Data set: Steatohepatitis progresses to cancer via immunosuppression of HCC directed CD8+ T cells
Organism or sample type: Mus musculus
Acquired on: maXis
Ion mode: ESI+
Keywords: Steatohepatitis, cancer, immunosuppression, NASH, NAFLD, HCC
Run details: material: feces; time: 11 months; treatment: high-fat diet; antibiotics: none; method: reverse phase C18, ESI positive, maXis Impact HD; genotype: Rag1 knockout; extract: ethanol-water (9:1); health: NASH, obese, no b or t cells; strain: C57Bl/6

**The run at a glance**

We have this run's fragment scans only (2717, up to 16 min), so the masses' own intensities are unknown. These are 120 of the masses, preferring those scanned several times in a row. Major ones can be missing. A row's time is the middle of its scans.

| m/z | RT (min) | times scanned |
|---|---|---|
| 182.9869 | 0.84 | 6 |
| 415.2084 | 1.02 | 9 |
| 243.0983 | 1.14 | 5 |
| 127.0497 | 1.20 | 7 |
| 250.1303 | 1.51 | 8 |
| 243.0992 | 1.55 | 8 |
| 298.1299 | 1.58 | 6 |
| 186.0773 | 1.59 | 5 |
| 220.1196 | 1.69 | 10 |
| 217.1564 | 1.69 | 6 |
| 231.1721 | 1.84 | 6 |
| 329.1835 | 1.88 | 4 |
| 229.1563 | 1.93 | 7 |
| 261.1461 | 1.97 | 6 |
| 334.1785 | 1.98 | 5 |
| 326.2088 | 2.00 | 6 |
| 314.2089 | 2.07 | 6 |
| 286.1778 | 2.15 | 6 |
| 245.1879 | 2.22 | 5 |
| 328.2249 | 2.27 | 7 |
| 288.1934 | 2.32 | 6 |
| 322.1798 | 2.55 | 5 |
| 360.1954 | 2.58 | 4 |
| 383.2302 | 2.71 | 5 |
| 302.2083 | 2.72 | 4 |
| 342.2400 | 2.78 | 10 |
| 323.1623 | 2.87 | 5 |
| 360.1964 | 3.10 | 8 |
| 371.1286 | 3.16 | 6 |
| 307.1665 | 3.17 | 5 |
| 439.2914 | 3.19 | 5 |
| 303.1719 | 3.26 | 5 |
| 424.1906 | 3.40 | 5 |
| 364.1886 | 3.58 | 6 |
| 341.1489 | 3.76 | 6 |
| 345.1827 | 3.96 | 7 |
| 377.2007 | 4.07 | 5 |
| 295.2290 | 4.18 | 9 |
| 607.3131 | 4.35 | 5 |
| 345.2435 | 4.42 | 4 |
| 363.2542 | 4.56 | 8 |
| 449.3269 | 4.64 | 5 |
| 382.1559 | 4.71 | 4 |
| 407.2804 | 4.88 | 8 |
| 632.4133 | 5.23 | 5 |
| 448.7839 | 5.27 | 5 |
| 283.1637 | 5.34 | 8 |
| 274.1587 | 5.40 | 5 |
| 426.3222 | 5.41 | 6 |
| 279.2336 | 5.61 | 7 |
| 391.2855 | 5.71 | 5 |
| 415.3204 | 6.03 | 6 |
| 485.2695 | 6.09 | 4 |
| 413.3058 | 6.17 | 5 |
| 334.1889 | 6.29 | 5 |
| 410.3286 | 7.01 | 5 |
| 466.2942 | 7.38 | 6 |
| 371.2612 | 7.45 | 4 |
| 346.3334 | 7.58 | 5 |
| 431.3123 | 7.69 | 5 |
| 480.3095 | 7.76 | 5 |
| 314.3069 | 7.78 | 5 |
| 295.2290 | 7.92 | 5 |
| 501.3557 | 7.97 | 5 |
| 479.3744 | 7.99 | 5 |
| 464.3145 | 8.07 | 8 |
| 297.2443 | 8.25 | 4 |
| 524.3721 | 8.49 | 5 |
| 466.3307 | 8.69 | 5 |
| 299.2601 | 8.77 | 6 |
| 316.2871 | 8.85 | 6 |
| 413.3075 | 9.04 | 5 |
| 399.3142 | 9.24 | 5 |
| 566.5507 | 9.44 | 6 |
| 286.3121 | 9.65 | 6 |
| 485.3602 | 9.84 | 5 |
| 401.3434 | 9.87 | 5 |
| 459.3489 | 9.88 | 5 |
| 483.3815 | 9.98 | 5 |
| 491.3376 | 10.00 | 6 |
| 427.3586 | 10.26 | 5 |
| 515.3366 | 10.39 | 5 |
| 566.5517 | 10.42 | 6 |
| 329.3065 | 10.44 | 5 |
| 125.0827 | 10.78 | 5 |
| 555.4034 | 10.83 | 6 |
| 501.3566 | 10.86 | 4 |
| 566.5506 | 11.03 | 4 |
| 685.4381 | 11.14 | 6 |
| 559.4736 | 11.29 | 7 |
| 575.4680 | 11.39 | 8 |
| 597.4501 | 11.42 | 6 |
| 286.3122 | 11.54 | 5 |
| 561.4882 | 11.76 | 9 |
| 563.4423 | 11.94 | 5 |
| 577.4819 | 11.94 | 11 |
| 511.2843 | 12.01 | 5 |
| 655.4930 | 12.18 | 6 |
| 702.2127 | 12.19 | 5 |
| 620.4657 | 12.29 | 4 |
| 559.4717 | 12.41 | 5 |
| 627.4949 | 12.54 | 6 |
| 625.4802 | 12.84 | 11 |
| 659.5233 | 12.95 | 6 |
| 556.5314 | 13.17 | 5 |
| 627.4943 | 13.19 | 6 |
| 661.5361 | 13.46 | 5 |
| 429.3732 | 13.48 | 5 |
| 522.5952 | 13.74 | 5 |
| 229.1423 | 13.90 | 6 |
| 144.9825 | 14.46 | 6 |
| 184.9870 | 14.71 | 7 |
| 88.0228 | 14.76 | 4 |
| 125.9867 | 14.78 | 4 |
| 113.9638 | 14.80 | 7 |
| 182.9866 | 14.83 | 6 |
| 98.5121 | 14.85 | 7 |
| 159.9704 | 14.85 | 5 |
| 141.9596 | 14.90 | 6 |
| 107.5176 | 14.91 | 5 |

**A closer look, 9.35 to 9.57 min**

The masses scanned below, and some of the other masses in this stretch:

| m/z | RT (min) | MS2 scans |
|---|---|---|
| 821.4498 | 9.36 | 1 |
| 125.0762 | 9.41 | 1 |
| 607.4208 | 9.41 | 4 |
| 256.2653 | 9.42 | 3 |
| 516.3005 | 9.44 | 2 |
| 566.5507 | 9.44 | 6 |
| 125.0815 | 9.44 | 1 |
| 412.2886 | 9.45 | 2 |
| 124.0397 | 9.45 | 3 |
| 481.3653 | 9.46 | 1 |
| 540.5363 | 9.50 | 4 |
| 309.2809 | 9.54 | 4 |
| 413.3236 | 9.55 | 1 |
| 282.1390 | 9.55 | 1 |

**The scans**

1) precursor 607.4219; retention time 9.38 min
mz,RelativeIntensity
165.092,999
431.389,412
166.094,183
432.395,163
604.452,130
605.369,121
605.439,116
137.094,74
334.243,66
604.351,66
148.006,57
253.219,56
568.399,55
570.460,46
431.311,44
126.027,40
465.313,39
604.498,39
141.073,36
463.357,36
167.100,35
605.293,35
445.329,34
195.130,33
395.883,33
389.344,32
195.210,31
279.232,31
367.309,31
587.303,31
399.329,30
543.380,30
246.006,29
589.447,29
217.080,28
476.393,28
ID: Ion formula probably C35H59O8+. Likely class: Prenol lipids.
Peak formulas, by exact mass:
- 165.092 C10H13O2+
- 253.219 C16H29O2+
- 431.311 C27H43O4+ (C8H16O4 lost)
- 431.389 C29H51O2+ (C6H8O6 lost)

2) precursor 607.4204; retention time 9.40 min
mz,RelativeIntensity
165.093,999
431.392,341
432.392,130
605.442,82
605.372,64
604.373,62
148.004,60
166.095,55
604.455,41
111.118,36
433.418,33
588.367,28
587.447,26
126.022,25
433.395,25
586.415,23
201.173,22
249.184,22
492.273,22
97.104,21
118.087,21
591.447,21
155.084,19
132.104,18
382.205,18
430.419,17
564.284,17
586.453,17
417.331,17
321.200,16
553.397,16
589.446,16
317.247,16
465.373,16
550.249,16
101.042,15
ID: Ion formula C35H59O8+; adduct and structure open. This scan alone may not settle the call.
Peak formulas, by exact mass:
- 165.093 C10H13O2+
- 431.392 C29H51O2+ (C6H8O6 lost)

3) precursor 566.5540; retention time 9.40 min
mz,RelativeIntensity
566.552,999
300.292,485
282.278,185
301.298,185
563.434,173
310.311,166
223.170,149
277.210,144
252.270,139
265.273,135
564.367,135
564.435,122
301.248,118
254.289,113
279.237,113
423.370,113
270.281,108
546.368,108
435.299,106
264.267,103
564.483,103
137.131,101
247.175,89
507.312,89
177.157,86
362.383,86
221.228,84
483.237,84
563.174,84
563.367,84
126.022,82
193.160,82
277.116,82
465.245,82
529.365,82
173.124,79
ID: Ion formula probably C36H72NO3+. This scan alone may not settle the call.

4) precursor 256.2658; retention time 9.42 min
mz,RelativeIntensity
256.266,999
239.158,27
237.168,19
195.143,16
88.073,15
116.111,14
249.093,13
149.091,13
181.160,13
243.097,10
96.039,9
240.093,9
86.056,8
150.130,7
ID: Ion formula probably C16H34NO+. This scan alone may not settle the call.

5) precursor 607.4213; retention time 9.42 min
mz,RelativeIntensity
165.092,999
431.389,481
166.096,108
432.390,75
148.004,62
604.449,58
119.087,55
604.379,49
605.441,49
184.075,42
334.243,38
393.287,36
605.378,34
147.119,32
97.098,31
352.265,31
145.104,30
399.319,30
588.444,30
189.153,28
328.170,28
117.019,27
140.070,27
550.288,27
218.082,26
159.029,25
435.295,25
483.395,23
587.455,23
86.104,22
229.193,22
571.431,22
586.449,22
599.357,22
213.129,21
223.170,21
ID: Ion formula probably C35H59O8+. This scan alone may not settle the call.
Peak formulas, by exact mass:
- 119.087 C9H11+
- 165.092 C10H13O2+
- 431.389 C29H51O2+ (C6H8O6 lost)

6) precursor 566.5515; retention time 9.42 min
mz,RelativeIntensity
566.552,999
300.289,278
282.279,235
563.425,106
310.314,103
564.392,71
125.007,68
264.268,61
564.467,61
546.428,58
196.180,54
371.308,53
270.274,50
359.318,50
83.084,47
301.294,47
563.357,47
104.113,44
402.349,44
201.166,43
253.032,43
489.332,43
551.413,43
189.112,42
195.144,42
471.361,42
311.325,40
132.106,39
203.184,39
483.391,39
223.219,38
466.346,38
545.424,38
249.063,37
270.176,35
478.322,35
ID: Ion formula probably C36H72NO3+.

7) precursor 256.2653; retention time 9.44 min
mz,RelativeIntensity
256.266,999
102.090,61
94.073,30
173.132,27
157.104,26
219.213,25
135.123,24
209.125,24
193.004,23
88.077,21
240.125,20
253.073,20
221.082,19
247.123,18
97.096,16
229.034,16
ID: Ion formula probably C16H34NO+. This scan alone may not settle the call.

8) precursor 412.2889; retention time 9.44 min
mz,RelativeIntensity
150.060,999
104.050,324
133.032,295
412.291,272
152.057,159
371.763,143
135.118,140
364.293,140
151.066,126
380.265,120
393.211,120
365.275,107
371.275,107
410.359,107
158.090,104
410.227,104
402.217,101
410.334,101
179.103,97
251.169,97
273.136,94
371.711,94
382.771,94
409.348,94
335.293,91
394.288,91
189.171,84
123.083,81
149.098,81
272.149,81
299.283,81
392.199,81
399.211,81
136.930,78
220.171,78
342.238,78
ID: Tentatively the lipid FA 18:2 amide of methionine (C23H41NO3S, [M+H]+).
Peak formulas, by exact mass:
- 104.050 C7H6N+
- 133.032 C5H9O2S+
- 135.118 C10H15+
- 149.098 C7H17OS+
- 150.060 C5H12NO2S+
- 251.169 C12H27O3S+ (C11H15N lost)
- 335.293 C22H39O2+ (CH3NOS lost)
- 380.265 C22H38NO2S+ (CH4O lost)
- 412.291 C23H42NO3S+ (precursor)

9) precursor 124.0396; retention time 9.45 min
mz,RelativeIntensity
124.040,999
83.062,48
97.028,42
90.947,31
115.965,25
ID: Ion formula probably C6H6NO2+.

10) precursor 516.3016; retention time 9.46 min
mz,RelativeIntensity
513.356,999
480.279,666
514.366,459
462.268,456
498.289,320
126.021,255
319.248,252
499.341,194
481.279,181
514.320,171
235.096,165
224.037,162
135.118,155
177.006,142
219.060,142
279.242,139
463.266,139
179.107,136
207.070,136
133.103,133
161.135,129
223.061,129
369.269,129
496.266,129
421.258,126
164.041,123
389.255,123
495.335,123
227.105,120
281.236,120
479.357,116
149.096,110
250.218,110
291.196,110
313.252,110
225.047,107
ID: Ion formula probably C26H46NO7S+. Likely class: Steroids and steroid derivatives.
Peak formulas, by exact mass:
- 126.021 C2H8NO3S+
- 133.103 C7H17S+
- 135.118 C10H15+
- 149.096 C10H13O+
- 161.135 C9H21S+
- 179.107 C11H15O2+
- 207.070 C8H15O4S+
- 223.061 C11H11O5+
- 224.037 C10H10NO3S+
- 227.105 C15H15O2+
- 235.096 C13H15O4+
- 250.218 C16H28NO+
- 313.252 C22H33O+
- 462.268 C26H40NO4S+ (3 H2O lost)
- 480.279 C26H42NO5S+ (2 H2O lost)
- 498.289 C26H44NO6S+ (H2O lost)

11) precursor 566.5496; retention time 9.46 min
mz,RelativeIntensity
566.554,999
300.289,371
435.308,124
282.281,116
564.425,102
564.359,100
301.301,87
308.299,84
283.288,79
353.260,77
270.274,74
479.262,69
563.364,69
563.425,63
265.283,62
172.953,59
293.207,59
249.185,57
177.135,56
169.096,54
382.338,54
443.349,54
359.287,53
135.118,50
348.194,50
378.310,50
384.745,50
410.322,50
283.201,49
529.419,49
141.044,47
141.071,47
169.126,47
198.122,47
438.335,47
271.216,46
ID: Ion formula probably C36H72NO3+.

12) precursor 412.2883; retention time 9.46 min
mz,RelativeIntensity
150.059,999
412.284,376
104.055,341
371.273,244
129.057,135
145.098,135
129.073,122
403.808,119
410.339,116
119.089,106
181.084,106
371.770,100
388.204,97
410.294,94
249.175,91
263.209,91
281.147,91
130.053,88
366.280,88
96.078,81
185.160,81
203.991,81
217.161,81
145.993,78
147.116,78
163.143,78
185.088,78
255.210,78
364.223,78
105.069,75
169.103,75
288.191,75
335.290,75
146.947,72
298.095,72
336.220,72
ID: Tentatively the lipid FA 18:2 amide of methionine (C23H41NO3S, [M+H]+).
Peak formulas, by exact mass:
- 105.069 C8H9+
- 119.089 C6H15S+
- 129.073 C7H13S+
- 147.116 C11H15+
- 150.059 C5H12NO2S+
- 181.084 C10H13O3+
- 217.161 C12H25OS+ (C11H17NO2 lost)
- 366.280 C22H40NOS+ (CH2O2 lost)
- 412.284 C23H42NO3S+ (precursor)

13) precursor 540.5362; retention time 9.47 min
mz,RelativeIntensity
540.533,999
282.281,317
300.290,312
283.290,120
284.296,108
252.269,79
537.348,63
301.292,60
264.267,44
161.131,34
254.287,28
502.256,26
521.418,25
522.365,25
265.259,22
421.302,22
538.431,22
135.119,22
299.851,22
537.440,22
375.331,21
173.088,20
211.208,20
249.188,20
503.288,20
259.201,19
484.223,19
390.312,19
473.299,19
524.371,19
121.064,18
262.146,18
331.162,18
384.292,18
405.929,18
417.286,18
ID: Ion formula probably C34H70NO3+.
Peak formulas, by exact mass:
- 121.064 C8H9O+
- 161.131 C12H17+
- 252.269 C17H34N+
- 254.287 C17H36N+
- 264.267 C18H34N+
- 282.281 C18H36NO+
- 284.296 C18H38NO+
- 300.290 C18H38NO2+
- 540.533 C34H70NO3+ (precursor)

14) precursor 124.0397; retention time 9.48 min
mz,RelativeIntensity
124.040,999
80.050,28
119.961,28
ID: C6H6NO2+; most likely C6H5NO2 as [M+H]+. No structure assigned. This scan alone may not settle the call.
Candidates for C6H5NO2 [M+H]+, with the chance of each:
- nicotinic acid, O=C(O)c1cccnc1 (30%)
- Isonicotinic acid, O=C(O)c1ccncc1 (5%)
- 3H-dioxolo[3,4-b]pyridine, c1cnc2c(c1)COO2 (4%)
- not listed (61%)
Peak formulas, by exact mass:
- 80.050 C5H6N+ (CO2 lost)
- 124.040 C6H6NO2+ (precursor)

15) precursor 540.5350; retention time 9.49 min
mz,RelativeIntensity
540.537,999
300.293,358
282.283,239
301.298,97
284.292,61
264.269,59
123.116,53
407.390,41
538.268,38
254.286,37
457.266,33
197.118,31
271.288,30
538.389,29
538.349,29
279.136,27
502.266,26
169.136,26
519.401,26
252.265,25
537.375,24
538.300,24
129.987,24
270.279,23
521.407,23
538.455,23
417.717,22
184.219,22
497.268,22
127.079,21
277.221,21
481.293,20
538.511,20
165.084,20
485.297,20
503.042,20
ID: Ion formula probably C34H70NO3+. This scan alone may not settle the call.

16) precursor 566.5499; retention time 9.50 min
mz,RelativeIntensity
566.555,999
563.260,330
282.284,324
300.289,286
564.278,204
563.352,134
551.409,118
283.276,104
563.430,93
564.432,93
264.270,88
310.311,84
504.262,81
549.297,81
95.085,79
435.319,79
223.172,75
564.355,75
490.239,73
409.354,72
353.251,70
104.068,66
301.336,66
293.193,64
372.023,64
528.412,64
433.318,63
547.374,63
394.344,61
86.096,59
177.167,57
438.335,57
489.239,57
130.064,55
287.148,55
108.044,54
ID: Ion formula probably C36H72NO3+. This scan alone may not settle the call.

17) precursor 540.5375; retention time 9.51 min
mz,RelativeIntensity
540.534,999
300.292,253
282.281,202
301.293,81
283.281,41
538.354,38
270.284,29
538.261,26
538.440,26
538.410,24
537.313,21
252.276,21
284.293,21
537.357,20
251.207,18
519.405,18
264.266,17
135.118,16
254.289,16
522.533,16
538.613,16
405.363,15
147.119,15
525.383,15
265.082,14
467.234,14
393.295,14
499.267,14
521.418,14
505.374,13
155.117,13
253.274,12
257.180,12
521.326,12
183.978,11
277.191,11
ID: Ion formula probably C34H70NO3+. This scan alone may not settle the call.
Peak formulas, by exact mass:
- 135.118 C10H15+
- 264.266 C18H34N+
- 282.281 C18H36NO+
- 284.293 C18H38NO+
- 300.292 C18H38NO2+
- 540.534 C34H70NO3+ (precursor)

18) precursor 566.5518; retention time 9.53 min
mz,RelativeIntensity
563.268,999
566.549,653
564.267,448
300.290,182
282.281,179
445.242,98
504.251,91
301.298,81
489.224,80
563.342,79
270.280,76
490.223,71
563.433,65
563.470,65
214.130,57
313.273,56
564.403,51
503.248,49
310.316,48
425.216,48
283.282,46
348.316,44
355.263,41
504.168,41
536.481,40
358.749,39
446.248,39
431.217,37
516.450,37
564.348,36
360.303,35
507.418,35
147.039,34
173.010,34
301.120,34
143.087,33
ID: Ion formula probably C36H72NO3+. This scan alone may not settle the call. Much of the strong signal is not assigned to this ion.

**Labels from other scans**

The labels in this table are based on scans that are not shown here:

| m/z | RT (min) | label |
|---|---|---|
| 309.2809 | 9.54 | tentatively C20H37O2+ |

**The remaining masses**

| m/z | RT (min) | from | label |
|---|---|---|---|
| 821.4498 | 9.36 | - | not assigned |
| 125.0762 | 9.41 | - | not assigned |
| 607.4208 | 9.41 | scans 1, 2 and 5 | tentatively C35H59O8+ |
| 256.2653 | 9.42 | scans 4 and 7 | tentatively C16H34NO+ |
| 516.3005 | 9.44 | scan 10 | tentatively C26H46NO7S+ |
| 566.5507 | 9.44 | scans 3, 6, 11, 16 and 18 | tentatively C36H72NO3+ |
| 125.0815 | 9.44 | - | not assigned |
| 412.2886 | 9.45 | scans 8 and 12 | tentatively FA 18:2 amide of methionine, C23H41NO3S [M+H]+ |
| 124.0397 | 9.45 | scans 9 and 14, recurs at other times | probably C6H5NO2 [M+H]+ (perhaps background, or a peak's tail) |
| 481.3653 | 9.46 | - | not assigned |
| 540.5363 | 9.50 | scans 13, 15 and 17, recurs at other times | tentatively C34H70NO3+ (perhaps background, or a peak's tail) |
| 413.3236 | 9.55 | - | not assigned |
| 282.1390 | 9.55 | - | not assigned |